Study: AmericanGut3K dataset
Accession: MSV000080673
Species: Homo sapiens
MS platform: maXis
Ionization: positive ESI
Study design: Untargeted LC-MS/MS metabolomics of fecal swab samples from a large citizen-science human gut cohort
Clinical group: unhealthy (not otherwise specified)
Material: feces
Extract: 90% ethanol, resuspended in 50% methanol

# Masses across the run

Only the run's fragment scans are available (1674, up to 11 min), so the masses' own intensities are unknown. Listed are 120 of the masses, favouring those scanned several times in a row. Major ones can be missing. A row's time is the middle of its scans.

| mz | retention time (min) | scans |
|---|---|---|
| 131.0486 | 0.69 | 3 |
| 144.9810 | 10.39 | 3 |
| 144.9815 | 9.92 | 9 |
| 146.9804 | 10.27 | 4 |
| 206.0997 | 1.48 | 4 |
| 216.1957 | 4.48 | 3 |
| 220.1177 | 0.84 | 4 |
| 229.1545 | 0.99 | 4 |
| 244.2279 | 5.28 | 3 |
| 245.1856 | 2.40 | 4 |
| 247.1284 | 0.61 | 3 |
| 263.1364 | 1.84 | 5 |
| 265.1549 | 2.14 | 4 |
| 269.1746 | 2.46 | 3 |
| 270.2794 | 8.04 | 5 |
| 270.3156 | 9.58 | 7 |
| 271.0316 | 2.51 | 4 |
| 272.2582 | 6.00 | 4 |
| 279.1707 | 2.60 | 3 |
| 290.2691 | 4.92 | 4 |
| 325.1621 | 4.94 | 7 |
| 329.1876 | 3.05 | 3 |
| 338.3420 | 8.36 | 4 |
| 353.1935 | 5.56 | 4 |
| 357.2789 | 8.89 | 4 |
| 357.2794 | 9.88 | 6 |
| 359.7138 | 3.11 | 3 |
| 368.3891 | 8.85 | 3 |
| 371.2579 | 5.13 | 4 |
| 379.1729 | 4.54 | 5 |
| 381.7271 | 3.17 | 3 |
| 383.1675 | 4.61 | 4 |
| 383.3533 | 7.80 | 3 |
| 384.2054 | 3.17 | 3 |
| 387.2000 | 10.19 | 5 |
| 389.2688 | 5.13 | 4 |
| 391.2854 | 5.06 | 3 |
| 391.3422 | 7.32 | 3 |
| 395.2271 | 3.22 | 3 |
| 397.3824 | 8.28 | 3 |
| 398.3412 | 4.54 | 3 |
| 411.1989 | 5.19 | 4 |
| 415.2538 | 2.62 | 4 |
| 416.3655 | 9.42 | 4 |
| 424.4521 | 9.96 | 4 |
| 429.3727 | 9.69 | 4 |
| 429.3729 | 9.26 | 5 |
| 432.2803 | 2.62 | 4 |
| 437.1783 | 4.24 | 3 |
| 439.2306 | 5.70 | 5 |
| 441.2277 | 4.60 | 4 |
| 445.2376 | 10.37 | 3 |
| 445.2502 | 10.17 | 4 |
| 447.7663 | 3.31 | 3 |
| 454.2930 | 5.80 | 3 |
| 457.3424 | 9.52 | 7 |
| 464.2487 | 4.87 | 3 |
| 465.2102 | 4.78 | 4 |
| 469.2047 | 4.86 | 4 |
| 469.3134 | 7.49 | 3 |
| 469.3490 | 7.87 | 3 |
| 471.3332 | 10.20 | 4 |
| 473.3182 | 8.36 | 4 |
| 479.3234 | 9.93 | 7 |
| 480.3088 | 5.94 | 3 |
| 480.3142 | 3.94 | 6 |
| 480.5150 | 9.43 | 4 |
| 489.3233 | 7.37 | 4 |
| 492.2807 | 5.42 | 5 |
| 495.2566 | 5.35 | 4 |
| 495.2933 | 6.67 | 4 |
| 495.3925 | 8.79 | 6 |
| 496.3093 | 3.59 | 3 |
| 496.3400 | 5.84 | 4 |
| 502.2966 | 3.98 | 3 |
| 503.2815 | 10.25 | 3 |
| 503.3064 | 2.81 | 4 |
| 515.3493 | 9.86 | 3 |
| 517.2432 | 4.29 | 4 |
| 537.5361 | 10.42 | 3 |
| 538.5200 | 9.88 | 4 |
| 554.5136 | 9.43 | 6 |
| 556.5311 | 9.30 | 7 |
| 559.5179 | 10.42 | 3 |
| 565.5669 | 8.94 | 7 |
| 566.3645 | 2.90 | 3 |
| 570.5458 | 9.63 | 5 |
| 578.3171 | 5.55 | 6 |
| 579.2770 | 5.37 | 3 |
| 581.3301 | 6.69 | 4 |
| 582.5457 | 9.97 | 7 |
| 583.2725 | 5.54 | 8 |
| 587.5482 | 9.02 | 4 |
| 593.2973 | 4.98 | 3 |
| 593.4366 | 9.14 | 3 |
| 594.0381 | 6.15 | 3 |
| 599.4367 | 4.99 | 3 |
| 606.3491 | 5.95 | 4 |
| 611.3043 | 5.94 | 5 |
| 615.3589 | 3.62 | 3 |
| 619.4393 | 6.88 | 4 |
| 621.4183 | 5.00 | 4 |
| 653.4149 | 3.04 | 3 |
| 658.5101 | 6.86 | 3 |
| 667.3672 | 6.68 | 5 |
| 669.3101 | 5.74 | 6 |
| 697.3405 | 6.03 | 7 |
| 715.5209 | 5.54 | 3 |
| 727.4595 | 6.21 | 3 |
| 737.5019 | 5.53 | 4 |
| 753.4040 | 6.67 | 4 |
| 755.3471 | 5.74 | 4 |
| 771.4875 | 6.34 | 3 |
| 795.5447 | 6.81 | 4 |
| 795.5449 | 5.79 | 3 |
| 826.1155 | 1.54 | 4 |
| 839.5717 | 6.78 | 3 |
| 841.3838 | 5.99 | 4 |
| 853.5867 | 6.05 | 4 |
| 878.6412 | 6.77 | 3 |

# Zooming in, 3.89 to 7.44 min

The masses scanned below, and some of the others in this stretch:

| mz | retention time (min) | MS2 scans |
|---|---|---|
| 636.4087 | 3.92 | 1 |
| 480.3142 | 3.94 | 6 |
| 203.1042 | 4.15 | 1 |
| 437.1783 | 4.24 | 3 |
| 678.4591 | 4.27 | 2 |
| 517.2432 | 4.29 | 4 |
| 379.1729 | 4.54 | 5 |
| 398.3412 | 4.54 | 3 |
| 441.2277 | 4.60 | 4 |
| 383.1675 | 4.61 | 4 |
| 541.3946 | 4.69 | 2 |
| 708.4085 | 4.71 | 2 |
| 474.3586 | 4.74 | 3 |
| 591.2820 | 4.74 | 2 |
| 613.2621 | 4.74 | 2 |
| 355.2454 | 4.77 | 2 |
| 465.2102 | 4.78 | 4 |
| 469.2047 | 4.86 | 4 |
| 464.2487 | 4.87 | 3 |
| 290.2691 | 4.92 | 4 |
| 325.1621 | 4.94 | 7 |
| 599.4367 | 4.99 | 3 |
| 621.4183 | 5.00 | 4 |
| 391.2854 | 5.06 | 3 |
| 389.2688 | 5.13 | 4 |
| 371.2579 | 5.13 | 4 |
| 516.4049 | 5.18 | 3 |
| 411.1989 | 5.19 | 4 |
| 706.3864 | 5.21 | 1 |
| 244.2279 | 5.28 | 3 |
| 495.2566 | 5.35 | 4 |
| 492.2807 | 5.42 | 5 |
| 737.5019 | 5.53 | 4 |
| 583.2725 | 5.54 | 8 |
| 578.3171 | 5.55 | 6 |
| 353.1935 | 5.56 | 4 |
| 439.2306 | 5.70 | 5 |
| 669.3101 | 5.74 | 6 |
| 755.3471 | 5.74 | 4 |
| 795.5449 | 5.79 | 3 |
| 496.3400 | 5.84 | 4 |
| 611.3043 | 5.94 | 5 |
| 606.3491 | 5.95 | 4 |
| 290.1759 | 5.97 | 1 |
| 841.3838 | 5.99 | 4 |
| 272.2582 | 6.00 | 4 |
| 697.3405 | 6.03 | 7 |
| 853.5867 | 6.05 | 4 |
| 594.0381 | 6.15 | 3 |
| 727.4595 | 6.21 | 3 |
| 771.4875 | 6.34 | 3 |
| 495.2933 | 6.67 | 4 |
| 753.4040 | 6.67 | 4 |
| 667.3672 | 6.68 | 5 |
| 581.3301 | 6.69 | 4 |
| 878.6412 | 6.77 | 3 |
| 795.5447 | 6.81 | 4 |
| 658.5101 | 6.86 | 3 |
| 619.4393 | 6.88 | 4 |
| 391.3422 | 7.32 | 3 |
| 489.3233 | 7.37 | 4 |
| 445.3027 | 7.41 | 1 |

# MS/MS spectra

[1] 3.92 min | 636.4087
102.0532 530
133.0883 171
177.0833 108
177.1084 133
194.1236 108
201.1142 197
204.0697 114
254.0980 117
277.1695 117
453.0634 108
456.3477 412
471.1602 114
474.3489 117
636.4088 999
Formula: undetermined. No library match.

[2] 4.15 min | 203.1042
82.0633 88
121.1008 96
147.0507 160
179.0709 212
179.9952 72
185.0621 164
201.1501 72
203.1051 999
Composition C11H16NaO2+; not identified further. This ion alone may not settle the call.

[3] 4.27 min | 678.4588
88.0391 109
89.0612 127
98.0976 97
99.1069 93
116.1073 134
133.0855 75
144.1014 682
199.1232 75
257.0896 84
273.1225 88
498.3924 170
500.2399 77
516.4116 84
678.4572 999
Mass differences fit C6H12O6 to 498.3924. Fragments with one fitting formula: 144.1014 C7H14NO2+, 133.0855 C6H13O3+, 88.0391 C3H6NO2+. Formula: undetermined. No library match.

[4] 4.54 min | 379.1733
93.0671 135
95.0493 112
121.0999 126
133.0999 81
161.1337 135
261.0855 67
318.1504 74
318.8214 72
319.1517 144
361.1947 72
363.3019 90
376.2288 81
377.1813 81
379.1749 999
Mass differences fit C2H4O2 to 319.1517. Fragments with one fitting formula: 95.0493 C6H7O+. Formula: undetermined. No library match.

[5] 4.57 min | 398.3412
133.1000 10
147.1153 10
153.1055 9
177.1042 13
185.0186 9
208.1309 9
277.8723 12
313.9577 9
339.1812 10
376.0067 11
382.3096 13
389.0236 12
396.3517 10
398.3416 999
Composition C27H44NO+; not identified further. This scan alone may not settle the call.

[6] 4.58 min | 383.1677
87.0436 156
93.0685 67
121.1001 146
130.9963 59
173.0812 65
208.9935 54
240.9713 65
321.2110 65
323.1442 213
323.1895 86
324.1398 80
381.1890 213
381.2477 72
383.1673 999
Best ion formula, uncertain: C17H28NaO8+.

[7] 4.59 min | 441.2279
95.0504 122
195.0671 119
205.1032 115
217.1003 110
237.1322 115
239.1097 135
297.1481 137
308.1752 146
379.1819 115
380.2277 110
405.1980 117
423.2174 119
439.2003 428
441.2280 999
Best ion formula, uncertain: C26H33O6+. This scan alone may not settle the call.

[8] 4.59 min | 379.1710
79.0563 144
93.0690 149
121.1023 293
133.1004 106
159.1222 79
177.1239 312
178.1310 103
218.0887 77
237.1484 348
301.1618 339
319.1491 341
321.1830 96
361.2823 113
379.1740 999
Mass differences fit C2H4O2 to 319.1491. Fragments with one fitting formula: 133.1004 C10H13+, 93.0690 C7H9+. Formula: undetermined. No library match.

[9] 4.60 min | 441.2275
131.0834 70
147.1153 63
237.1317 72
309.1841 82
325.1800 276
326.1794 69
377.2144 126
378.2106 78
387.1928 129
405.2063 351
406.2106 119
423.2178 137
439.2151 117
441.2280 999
Best ion formula, uncertain: C26H33O6+.

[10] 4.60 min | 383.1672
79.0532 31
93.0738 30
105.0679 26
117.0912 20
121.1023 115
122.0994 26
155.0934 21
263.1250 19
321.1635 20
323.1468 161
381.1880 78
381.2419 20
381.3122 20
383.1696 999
Formula: undetermined. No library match.

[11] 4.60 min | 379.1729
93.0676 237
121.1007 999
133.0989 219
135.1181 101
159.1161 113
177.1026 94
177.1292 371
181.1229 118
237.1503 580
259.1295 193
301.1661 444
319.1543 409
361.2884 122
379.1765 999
Fragments with one fitting formula: 159.1161 C12H15+, 121.1007 C9H13+. Formula: undetermined. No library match.

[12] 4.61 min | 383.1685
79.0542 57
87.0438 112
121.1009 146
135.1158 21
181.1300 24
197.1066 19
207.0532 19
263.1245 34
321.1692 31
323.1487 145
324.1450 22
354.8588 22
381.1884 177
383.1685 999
Best ion formula, uncertain: C17H28NaO8+. This scan alone may not settle the call.
Assigned peaks:
- 79.0542 = C6H7+
- 87.0438 = C4H7O2+
- 121.1009 = C9H13+
- 135.1158 = C10H15+
- 263.1245 = C13H20NaO4+
- 323.1487 = C17H23O6+
- 383.1685 = C17H28NaO8+ precursor

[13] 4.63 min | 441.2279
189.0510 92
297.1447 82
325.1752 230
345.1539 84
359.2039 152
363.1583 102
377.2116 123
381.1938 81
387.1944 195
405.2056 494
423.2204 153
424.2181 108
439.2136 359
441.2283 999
Mass differences fit 2 H2O to 405.2056, 3 H2O to 387.1944, CH2O2 + H2O to 377.2116. Formula: undetermined. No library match.

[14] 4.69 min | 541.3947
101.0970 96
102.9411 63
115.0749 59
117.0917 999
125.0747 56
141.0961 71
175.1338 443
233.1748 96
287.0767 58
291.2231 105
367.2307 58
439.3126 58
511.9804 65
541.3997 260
Composition C27H57O10+; not identified further.

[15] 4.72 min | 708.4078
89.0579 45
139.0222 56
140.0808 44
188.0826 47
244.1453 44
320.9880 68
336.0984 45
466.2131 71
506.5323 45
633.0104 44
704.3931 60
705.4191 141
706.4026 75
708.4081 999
Fragments with one fitting formula: 140.0808 C6H10N3O+. Formula: undetermined. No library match.

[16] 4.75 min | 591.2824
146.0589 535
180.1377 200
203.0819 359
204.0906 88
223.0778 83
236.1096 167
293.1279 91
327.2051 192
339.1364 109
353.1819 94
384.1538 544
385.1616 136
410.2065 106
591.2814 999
Best ion formula, uncertain: C32H39N4O7+.
Assigned peaks:
- 146.0589 = C9H8NO+
- 180.1377 = C11H18NO+
- 293.1279 = C18H17N2O2+
- 327.2051 = C20H27N2O2+
- 339.1364 = C24H19O2+
- 384.1538 = C20H22N3O5+
- 385.1616 = C20H23N3O5+•
- 410.2065 = C23H28N3O4+
- 591.2814 = C32H39N4O7+ precursor

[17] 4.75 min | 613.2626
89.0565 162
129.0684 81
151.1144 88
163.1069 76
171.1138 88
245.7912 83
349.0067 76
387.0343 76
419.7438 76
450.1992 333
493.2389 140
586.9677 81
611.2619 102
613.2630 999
Fragments with one fitting formula: 163.1069 C6H15N2O3+. Formula: undetermined. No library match.

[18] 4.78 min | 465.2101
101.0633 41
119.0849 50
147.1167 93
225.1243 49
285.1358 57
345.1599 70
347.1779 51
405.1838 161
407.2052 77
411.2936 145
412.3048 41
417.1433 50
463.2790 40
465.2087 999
Best ion formula, uncertain: C22H34NaO9+. This scan alone may not settle the call.

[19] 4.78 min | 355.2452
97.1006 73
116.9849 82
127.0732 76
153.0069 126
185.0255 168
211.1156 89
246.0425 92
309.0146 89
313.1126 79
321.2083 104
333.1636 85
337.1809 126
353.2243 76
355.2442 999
Best ion formula, uncertain: C18H36NaO5+. This ion alone may not settle the call.

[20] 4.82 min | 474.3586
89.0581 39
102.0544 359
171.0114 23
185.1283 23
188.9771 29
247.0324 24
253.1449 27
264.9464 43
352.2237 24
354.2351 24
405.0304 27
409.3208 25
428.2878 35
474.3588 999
Best ion formula, uncertain: C29H48NO4+. This scan alone may not settle the call.
Assigned peaks:
- 102.0544 = C4H8NO2+
- 474.3588 = C29H48NO4+ precursor

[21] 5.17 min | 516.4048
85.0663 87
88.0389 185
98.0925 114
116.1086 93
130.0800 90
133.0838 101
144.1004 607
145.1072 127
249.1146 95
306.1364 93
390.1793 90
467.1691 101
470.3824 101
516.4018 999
Best ion formula, uncertain: C32H54NO4+.

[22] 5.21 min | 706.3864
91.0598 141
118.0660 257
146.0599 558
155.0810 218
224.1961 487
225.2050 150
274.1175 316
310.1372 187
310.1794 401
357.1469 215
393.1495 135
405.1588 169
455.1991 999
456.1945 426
Fragments with one fitting formula: 155.0810 C7H11N2O2+. Formula: undetermined. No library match.

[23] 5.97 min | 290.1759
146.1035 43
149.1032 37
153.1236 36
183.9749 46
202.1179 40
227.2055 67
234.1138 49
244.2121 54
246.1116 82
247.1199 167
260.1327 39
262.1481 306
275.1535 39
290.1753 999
Best ion formula, uncertain: C17H24NO3+. This scan alone may not settle the call.

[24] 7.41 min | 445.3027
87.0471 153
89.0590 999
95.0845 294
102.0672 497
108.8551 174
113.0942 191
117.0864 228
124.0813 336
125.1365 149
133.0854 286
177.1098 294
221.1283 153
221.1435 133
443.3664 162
Fragments with one fitting formula: 133.0854 C6H13O3+, 89.0590 C4H9O2+. Formula: undetermined. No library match.

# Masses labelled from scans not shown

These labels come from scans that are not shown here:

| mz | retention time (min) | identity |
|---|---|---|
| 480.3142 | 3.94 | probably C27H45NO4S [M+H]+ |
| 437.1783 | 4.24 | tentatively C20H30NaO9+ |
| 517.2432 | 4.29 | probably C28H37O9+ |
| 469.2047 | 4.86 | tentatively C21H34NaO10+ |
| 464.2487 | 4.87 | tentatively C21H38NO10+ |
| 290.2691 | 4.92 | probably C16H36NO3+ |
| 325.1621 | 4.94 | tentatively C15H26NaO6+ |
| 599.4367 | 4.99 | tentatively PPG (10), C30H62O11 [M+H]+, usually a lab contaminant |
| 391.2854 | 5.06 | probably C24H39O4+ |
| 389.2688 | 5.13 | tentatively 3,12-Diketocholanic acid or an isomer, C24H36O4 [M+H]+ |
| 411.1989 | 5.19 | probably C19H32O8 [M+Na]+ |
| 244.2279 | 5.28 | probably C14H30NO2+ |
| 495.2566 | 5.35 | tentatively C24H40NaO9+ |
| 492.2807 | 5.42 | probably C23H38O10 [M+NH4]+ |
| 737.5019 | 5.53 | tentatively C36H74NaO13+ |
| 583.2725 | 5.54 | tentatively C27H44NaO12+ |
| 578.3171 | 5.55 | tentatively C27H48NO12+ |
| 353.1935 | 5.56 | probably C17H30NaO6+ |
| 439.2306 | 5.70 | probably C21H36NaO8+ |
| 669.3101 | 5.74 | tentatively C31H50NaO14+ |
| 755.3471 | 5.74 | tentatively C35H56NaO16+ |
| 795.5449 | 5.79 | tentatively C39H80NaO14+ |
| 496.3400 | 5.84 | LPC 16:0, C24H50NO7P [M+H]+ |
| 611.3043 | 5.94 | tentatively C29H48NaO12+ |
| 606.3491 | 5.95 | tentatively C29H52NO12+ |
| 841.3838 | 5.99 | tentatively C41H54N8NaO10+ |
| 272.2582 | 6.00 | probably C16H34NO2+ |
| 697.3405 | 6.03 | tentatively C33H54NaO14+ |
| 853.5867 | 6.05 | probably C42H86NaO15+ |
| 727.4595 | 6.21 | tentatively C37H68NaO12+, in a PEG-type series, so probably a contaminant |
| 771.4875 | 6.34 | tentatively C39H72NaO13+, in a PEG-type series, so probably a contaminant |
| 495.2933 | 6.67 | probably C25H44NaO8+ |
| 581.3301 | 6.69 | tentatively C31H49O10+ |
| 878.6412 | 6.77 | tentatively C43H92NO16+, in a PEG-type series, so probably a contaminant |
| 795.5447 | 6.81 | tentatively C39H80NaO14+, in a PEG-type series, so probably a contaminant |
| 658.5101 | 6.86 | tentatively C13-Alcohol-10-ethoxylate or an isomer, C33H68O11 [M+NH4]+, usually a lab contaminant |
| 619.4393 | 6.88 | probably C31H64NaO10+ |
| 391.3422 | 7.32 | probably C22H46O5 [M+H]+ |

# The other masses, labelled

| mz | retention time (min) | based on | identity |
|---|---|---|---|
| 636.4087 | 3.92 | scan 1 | unlabelled |
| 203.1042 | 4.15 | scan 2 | probably C11H16NaO2+ |
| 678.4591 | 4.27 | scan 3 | unlabelled |
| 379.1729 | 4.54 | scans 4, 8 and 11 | unlabelled |
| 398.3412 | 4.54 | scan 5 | probably C27H44NO+ |
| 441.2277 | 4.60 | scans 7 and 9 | tentatively C26H33O6+ |
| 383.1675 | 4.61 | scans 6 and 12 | tentatively C17H28NaO8+ |
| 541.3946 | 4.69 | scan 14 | probably C27H57O10+ |
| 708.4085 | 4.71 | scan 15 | unlabelled |
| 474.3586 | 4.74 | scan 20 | tentatively C29H48NO4+ |
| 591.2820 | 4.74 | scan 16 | tentatively C32H39N4O7+ |
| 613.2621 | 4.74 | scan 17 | unlabelled |
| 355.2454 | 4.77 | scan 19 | tentatively C18H36NaO5+ |
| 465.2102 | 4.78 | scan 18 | tentatively C22H34NaO9+ |
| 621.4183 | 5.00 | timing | probably [M+Na]+ of the molecule that gives 599.4367 (tentatively PPG (10)), usually a lab contaminant |
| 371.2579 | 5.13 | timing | probably [M+H-H2O]+ of the molecule that gives 389.2688 (tentatively 3,12-Diketocholanic acid or an isomer) |
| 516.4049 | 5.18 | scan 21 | tentatively C32H54NO4+ |
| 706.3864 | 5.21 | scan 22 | unlabelled |
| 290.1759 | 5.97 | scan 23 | tentatively C17H24NO3+ |
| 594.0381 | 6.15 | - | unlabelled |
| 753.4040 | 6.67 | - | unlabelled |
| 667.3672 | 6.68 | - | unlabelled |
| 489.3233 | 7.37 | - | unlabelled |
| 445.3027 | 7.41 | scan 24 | unlabelled |

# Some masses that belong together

- At 4.99 min, 2 masses probably come from one molecule, tentatively PPG (10) (C30H62O11), usually a lab contaminant: 599.4367 [M+H]+ and 621.4183 [M+Na]+.
- At 5.13 min, 2 masses probably come from one molecule, tentatively 3,12-Diketocholanic acid or an isomer (C24H36O4): 389.2688 [M+H]+ and 371.2579 [M+H-H2O]+.